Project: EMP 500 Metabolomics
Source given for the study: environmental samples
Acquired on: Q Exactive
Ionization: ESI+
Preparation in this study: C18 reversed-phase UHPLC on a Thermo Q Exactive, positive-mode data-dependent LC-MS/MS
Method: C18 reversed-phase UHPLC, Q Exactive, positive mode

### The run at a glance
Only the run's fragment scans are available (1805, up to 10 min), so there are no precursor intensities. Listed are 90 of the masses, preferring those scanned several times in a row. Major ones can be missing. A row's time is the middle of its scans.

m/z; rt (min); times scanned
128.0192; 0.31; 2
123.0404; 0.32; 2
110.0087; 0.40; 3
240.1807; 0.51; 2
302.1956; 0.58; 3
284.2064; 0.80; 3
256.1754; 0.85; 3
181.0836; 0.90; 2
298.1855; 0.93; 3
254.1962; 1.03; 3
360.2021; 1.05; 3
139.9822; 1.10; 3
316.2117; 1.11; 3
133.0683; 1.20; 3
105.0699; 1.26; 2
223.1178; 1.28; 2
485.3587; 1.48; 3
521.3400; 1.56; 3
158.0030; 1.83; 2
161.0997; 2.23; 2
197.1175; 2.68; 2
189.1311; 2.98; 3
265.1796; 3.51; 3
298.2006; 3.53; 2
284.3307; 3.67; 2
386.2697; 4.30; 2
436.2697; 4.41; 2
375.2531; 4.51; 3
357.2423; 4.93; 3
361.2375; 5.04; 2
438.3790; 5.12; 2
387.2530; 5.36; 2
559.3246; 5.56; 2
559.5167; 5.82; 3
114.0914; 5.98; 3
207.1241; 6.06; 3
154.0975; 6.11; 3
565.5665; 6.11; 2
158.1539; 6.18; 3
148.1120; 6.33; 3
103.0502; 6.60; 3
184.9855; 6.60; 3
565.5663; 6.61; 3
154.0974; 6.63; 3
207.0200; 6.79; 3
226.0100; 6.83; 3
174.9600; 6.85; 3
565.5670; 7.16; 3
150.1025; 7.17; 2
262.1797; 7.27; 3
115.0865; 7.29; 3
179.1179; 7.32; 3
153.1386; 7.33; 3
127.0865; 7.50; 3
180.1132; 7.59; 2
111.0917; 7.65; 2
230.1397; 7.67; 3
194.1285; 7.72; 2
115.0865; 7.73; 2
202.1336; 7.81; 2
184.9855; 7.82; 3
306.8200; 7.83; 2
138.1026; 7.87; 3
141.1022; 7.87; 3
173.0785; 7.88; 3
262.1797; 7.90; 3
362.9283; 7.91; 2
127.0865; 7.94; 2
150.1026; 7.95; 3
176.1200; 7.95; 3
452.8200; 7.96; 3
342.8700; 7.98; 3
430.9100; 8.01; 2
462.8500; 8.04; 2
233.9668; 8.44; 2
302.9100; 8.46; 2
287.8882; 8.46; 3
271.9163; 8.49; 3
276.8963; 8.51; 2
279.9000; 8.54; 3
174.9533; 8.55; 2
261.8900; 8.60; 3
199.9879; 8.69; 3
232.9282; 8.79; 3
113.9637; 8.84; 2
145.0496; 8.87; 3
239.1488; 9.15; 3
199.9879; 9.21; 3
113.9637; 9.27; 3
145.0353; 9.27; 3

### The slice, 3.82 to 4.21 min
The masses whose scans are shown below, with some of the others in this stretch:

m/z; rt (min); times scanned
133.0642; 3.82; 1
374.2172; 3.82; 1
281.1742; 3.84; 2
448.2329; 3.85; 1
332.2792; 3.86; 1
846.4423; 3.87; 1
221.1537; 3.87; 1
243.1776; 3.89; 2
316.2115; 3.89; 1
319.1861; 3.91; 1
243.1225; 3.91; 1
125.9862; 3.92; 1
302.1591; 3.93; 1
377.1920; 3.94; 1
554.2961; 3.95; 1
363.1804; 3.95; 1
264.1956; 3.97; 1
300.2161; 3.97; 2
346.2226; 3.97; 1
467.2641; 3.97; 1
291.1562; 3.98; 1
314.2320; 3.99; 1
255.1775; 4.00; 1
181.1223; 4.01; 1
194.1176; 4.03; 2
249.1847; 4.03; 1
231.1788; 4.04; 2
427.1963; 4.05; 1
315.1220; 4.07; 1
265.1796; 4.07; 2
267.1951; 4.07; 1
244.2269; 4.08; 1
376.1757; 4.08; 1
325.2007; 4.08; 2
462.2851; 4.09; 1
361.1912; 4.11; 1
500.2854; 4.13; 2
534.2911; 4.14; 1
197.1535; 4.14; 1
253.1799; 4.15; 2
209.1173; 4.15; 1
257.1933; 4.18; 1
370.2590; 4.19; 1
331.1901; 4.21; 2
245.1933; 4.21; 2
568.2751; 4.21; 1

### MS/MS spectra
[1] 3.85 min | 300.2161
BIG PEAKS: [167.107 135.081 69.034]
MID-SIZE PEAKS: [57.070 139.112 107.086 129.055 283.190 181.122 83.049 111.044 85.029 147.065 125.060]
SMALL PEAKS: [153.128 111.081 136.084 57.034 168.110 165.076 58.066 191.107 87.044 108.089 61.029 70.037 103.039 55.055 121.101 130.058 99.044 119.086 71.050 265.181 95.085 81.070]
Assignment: Best ion formula, uncertain: C16H30NO4+.
Assigned peaks: 283.190 C16H27O4+ (loss of NH3); 181.122 C11H17O2+; 167.107 C10H15O2+; 153.128 C10H17O+; 147.065 C6H11O4+; 139.112 C9H15O+; 135.081 C9H11O+; 129.055 C6H9O3+; 125.060 C7H9O2+; 111.081 C7H11O+; 111.044 C6H7O2+; 107.086 C8H11+; 85.029 C4H5O2+; 83.049 C5H7O+; 69.034 C4H5O+; 57.070 C4H9+; 57.034 C3H5O+

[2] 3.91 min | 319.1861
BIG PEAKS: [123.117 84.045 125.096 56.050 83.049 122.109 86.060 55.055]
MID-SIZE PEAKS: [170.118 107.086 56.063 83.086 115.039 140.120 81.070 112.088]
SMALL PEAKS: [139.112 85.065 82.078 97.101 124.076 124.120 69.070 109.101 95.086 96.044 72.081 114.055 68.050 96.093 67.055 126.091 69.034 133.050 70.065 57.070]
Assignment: C14H27N2O6+; most likely C14H23NO6 as [M+NH4]+. No structure assigned. This ion alone may not settle the call.
Assigned peaks: 170.118 C9H16NO2+; 139.112 C9H15O+; 125.096 C8H13O+; 124.076 C7H10NO+; 123.117 C9H15+; 115.039 C5H7O3+; 109.101 C8H13+; 107.086 C8H11+; 97.101 C7H13+; 86.060 C4H8NO+; 85.065 C5H9O+; 84.045 C4H6NO+; 83.086 C6H11+; 83.049 C5H7O+; 81.070 C6H9+; 69.070 C5H9+; 56.050 C3H6N+; 55.055 C4H7+

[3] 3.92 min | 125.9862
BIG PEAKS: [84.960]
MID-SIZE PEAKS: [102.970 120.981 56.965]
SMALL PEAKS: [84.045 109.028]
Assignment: Probably not a sample metabolite as such: calcium adduct ion, CaC3H4NO2+.

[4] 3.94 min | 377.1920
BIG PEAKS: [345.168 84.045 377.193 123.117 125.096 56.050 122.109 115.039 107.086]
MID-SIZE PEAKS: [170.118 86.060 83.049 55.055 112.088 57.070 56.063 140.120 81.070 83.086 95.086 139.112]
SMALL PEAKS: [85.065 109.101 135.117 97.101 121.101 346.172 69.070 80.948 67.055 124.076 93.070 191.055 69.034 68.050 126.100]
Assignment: Best ion formula, uncertain: C19H30NaO6+. This scan alone may not settle the call.
Assigned peaks: 377.193 C19H30NaO6+ precursor; 345.168 C18H26NaO5+ (loss of CH4O); 139.112 C9H15O+; 135.117 C10H15+; 125.096 C8H13O+; 123.117 C9H15+; 121.101 C9H13+; 115.039 C5H7O3+; 109.101 C8H13+; 107.086 C8H11+; 97.101 C7H13+; 95.086 C7H11+; 85.065 C5H9O+; 83.086 C6H11+; 83.049 C5H7O+; 81.070 C6H9+; 57.070 C4H9+; 55.055 C4H7+

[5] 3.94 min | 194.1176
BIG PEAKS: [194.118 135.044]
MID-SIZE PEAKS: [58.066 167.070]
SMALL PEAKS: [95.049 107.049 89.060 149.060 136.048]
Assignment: C11H16NO2+; most likely C11H16NO2 as [M]+. No structure assigned.
Assigned peaks: 194.118 C11H16NO2+ precursor; 149.060 C9H9O2+ (loss of C2H7N); 135.044 C8H7O2+ (loss of C3H9N); 107.049 C7H7O+ (loss of C4H9NO); 95.049 C6H7O+ (loss of C5H9NO); 58.066 C3H8N+
Candidates for C11H16NO2 [M]+, with the chance of each: (4-carboxyphenyl)methyl-trimethylazanium, C[N+](C)(C)Cc1ccc(C(=O)O)cc1 0.57; (3-carboxyphenyl)methyl-trimethylazanium, C[N+](C)(C)Cc1cccc(C(=O)O)c1 0.06; not listed 0.37

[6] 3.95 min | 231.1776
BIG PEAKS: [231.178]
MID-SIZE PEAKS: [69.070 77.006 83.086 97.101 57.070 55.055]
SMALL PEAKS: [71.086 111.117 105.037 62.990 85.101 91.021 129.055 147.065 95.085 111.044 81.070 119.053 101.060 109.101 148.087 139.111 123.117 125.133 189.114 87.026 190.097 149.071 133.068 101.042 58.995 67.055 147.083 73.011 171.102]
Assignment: C13H27OS+; most likely C13H26OS as [M+H]+. No structure assigned.
Assigned peaks: 231.178 C13H27OS+ precursor; 139.111 C9H15O+; 133.068 C6H13OS+ (loss of C7H14); 125.133 C9H17+; 123.117 C9H15+; 119.053 C5H11OS+; 111.117 C8H15+; 109.101 C8H13+; 105.037 C4H9OS+; 101.042 C5H9S+; 97.101 C7H13+; 95.085 C7H11+; 91.021 C3H7OS+; 87.026 C4H7S+; 85.101 C6H13+; 83.086 C6H11+; 81.070 C6H9+; 77.006 C2H5OS+; 71.086 C5H11+; 69.070 C5H9+; 62.990 CH3OS+; 58.995 C2H3S+; 57.070 C4H9+; 55.055 C4H7+
Candidates for C13H26OS [M+H]+, with the chance of each: 1-sulfinyltridecane, CCCCCCCCCCCCC=S=O 0.11; not listed 0.89

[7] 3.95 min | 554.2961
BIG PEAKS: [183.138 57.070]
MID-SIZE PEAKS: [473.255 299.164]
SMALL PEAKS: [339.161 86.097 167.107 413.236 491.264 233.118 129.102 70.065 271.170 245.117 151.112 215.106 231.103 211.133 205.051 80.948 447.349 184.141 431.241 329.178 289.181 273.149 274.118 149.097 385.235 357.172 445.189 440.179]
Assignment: C28H44NO10+; most likely C28H40O10 as [M+NH4]+. No structure assigned.
Assigned peaks: 491.264 C27H39O8+ (loss of CH5NO2); 473.255 C27H37O7+; 299.164 C19H23O3+; 271.170 C18H23O2+; 245.117 C15H17O3+; 233.118 C14H17O3+; 183.138 C11H19O2+; 167.107 C10H15O2+; 151.112 C10H15O+; 57.070 C4H9+

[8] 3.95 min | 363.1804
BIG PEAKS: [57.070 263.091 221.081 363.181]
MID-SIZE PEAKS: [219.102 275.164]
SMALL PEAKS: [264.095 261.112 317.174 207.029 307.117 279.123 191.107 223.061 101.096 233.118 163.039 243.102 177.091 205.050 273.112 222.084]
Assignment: C20H27O6+; most likely C20H26O6 as [M+H]+. No structure assigned.
Assigned peaks: 363.181 C20H27O6+ precursor; 317.174 C19H25O4+ (loss of CH2O2); 307.117 C16H19O6+ (loss of C4H8); 279.123 C15H19O5+ (loss of C5H8O); 275.164 C17H23O3+ (loss of C3H4O3); 263.091 C14H15O5+; 261.112 C15H17O4+; 223.061 C11H11O5+; 221.081 C12H13O4+; 219.102 C13H15O3+; 207.029 C10H7O5+; 191.107 C12H15O2+; 57.070 C4H9+

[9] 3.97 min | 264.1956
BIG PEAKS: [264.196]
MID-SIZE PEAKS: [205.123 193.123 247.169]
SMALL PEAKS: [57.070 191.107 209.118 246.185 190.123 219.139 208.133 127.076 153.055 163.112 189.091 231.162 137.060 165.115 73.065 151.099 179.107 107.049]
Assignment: Ion formula C16H26NO2+; adduct and structure open.
Assigned peaks: 264.196 C16H26NO2+ precursor; 247.169 C16H23O2+ (loss of NH3); 246.185 C16H24NO+ (loss of H2O); 219.139 C14H19O2+ (loss of C2H7N); 208.133 C12H18NO2+ (loss of C4H8); 205.123 C13H17O2+ (loss of C3H9N); 193.123 C12H17O2+ (loss of C4H9N); 191.107 C12H15O2+ (loss of C4H11N); 190.123 C12H16NO+ (loss of C4H10O); 57.070 C4H9+

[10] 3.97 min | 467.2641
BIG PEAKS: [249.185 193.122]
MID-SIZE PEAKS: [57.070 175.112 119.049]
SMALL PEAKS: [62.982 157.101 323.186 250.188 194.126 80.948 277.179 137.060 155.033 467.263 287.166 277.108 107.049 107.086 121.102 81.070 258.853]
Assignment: Best ion formula, uncertain: C25H39O8+.
Assigned peaks: 467.263 C25H39O8+ precursor; 323.186 C18H27O5+; 249.185 C16H25O2+; 193.122 C12H17O2+; 175.112 C12H15O+; 157.101 C12H13+; 119.049 C8H7O+; 57.070 C4H9+

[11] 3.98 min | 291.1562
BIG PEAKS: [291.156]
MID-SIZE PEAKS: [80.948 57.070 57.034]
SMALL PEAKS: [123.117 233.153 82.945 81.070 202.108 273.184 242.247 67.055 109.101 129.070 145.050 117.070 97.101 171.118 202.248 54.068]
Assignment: Best ion formula, uncertain: C15H24NaO4+. This scan alone may not settle the call.
Assigned peaks: 291.156 C15H24NaO4+ precursor; 233.153 C15H21O2+; 171.118 C13H15+; 145.050 C6H9O4+; 129.070 C10H9+; 123.117 C9H15+; 117.070 C9H9+; 109.101 C8H13+; 97.101 C7H13+; 81.070 C6H9+; 67.055 C5H7+; 57.070 C4H9+; 57.034 C3H5O+

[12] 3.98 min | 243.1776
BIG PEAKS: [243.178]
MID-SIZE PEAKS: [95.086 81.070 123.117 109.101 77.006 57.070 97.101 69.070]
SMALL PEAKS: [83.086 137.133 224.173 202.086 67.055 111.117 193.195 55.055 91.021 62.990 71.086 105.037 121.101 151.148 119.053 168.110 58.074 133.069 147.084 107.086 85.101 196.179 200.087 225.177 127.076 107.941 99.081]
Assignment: C14H27OS+; most likely C14H26OS as [M+H]+. No structure assigned. This scan alone may not settle the call.
Assigned peaks: 243.178 C14H27OS+ precursor; 193.195 C14H25+ (loss of H2OS); 151.148 C11H19+ (loss of C3H8OS); 147.084 C7H15OS+ (loss of C7H12); 137.133 C10H17+; 133.069 C6H13OS+; 123.117 C9H15+; 121.101 C9H13+; 119.053 C5H11OS+; 111.117 C8H15+; 109.101 C8H13+; 107.086 C8H11+; 105.037 C4H9OS+; 99.081 C6H11O+; 97.101 C7H13+; 95.086 C7H11+; 91.021 C3H7OS+; 85.101 C6H13+; 83.086 C6H11+; 81.070 C6H9+; 77.006 C2H5OS+; 71.086 C5H11+; 69.070 C5H9+; 67.055 C5H7+; 62.990 CH3OS+; 57.070 C4H9+; 55.055 C4H7+

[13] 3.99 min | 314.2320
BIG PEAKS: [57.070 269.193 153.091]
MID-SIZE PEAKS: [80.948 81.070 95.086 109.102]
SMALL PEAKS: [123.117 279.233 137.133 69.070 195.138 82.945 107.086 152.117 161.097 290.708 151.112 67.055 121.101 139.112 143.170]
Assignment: C17H32NO4+; most likely C17H28O4 as [M+NH4]+. No structure assigned.
Assigned peaks: 195.138 C12H19O2+; 161.097 C11H13O+; 153.091 C9H13O2+; 151.112 C10H15O+; 139.112 C9H15O+; 137.133 C10H17+; 123.117 C9H15+; 121.101 C9H13+; 109.102 C8H13+; 107.086 C8H11+; 95.086 C7H11+; 81.070 C6H9+; 69.070 C5H9+; 67.055 C5H7+; 57.070 C4H9+

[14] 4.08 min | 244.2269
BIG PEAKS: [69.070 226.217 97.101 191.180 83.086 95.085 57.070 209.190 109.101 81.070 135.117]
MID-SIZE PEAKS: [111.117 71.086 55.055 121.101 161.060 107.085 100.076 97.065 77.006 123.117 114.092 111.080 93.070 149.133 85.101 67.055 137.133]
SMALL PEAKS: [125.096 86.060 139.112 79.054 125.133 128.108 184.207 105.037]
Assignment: Level 3: related to FA 14:1, with +H3N (+17.0265 Da). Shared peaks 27, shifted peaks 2. That gives C14H30NO2+. Most simply ammonia added, most simply the ammonium adduct of the same compound, position undetermined. The scaffold is a hypothesis.
Assigned peaks: 226.217 C14H28NO+ (loss of H2O); 209.190 C14H25O+ (loss of H2O + NH3); 191.180 C14H23+ (loss of 2 H2O + NH3); 149.133 C11H17+; 128.108 C7H14NO+; 125.096 C8H13O+; 123.117 C9H15+; 121.101 C9H13+; 114.092 C6H12NO+; 111.117 C8H15+; 111.080 C7H11O+; 109.101 C8H13+; 107.085 C8H11+; 100.076 C5H10NO+; 97.101 C7H13+; 97.065 C6H9O+; 95.085 C7H11+; 93.070 C7H9+; 85.101 C6H13+; 83.086 C6H11+; 81.070 C6H9+; 79.054 C6H7+; 71.086 C5H11+; 69.070 C5H9+; 67.055 C5H7+; 57.070 C4H9+; 55.055 C4H7+

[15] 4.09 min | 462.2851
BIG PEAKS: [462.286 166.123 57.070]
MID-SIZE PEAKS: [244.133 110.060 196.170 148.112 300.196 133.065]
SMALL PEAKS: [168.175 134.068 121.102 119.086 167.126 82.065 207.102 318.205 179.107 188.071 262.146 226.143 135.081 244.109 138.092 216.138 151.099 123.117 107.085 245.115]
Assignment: Ion formula C26H40NO6+; adduct and structure open.
Assigned peaks: 462.286 C26H40NO6+ precursor; 300.196 C19H26NO2+; 244.133 C15H18NO2+; 207.102 C12H15O3+; 196.170 C12H22NO+; 188.071 C11H10NO2+; 179.107 C11H15O2+; 168.175 C11H22N+; 166.123 C10H16NO+; 148.112 C10H14N+; 133.065 C9H9O+; 121.102 C9H13+; 119.086 C9H11+; 110.060 C6H8NO+; 82.065 C5H8N+; 57.070 C4H9+

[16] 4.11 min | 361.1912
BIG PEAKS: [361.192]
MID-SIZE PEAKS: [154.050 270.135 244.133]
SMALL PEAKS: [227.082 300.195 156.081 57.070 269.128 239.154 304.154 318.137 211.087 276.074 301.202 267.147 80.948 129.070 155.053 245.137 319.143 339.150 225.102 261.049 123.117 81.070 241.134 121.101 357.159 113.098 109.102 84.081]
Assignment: C23H25N2O2+; most likely C23H24N2O2 as [M+H]+. No structure assigned. This scan alone may not settle the call.
Assigned peaks: 361.192 C23H25N2O2+ precursor; 319.143 C20H19N2O2+ (loss of C3H6); 318.137 C20H18N2O2+•; 270.135 C16H18N2O2+•; 269.128 C16H17N2O2+ (loss of C7H8); 244.133 C15H18NO2+; 241.134 C15H17N2O+; 239.154 C16H19N2+; 227.082 C13H11N2O2+; 225.102 C14H13N2O+; 211.087 C13H11N2O+; 156.081 C11H10N+; 129.070 C10H9+; 123.117 C9H15+; 121.101 C9H13+; 109.102 C8H13+; 84.081 C5H10N+; 81.070 C6H9+; 57.070 C4H9+

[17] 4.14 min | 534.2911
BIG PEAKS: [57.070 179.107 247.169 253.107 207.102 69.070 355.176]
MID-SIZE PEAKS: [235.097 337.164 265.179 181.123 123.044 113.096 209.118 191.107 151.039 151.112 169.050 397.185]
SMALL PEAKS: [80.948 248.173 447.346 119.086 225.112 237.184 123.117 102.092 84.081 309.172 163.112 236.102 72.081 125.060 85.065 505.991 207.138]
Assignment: C25H44NO11+; most likely C25H40O11 as [M+NH4]+. No structure assigned. Likely class: Carboxylic acids and derivatives.
Assigned peaks: 355.176 C18H27O7+; 265.179 C16H25O3+; 253.107 C13H17O5+; 247.169 C16H23O2+; 235.097 C13H15O4+; 209.118 C12H17O3+; 207.102 C12H15O3+; 191.107 C12H15O2+; 181.123 C11H17O2+; 179.107 C11H15O2+; 169.050 C8H9O4+; 151.112 C10H15O+; 151.039 C8H7O3+; 123.044 C7H7O2+; 113.096 C7H13O+; 69.070 C5H9+; 57.070 C4H9+

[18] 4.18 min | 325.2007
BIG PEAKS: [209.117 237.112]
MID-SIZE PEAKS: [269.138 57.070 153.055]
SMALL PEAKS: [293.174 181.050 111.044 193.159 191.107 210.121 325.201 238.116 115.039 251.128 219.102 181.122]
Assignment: C18H29O5+; most likely C18H28O5 as [M+H]+. No structure assigned.
Assigned peaks: 325.201 C18H29O5+ precursor; 293.174 C17H25O4+ (loss of CH4O); 269.138 C14H21O5+ (loss of C4H8); 237.112 C13H17O4+ (loss of C5H12O); 209.117 C12H17O3+; 193.159 C13H21O+; 191.107 C12H15O2+; 181.050 C9H9O4+; 153.055 C8H9O3+; 111.044 C6H7O2+; 57.070 C4H9+

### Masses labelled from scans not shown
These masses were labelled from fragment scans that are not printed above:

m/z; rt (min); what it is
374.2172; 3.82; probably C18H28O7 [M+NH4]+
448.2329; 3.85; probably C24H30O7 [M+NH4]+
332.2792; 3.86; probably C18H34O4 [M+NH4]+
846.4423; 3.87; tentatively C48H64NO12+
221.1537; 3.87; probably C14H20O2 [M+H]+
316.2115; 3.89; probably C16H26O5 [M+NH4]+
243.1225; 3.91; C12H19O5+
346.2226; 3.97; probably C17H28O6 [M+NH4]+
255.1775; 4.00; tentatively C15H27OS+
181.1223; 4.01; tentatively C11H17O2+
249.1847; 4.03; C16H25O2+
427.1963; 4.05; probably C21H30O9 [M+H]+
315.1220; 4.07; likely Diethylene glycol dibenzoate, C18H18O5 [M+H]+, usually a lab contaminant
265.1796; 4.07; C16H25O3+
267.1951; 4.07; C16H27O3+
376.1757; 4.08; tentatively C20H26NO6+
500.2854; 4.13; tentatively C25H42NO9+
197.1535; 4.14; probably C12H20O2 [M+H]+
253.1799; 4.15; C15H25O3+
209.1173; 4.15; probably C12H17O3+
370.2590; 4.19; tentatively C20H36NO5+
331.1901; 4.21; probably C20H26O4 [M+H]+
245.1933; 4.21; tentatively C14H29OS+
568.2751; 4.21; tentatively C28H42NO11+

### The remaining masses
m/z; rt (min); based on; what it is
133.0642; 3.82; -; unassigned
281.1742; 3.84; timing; probably [M+H-H2O]+ of the molecule that gives 316.2115 (C16H26O5)
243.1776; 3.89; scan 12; probably C14H26OS [M+H]+
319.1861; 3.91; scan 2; probably C14H23NO6 [M+NH4]+
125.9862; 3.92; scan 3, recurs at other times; probably a calcium adduct ion (perhaps background, or a peak's tail)
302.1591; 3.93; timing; probably [M+H]+ of the molecule that gives 319.1861 (C14H23NO6)
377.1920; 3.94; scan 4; tentatively C19H30NaO6+
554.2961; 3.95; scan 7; probably C28H40O10 [M+NH4]+
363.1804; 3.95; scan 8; probably C20H26O6 [M+H]+
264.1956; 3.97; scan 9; C16H26NO2+
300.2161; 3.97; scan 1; tentatively C16H30NO4+
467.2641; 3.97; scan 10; tentatively C25H39O8+
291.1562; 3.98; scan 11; tentatively C15H24NaO4+
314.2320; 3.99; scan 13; probably C17H28O4 [M+NH4]+
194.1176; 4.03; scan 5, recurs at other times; probably C11H16NO2 [M]+ (perhaps background, or a peak's tail)
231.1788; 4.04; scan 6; probably C13H26OS [M+H]+
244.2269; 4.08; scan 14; C14H30NO2+
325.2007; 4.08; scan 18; probably C18H28O5 [M+H]+
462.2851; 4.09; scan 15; C26H40NO6+
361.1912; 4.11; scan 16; probably C23H24N2O2 [M+H]+
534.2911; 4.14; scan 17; probably C25H40O11 [M+NH4]+
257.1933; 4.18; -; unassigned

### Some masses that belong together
- At 3.89 min, 2 masses probably come from one molecule, C16H26O5: 316.2115 [M+NH4]+ and 281.1742 [M+H-H2O]+.
- At 3.91 min, 2 masses probably come from one molecule, C14H23NO6: 319.1861 [M+NH4]+ and 302.1591 [M+H]+.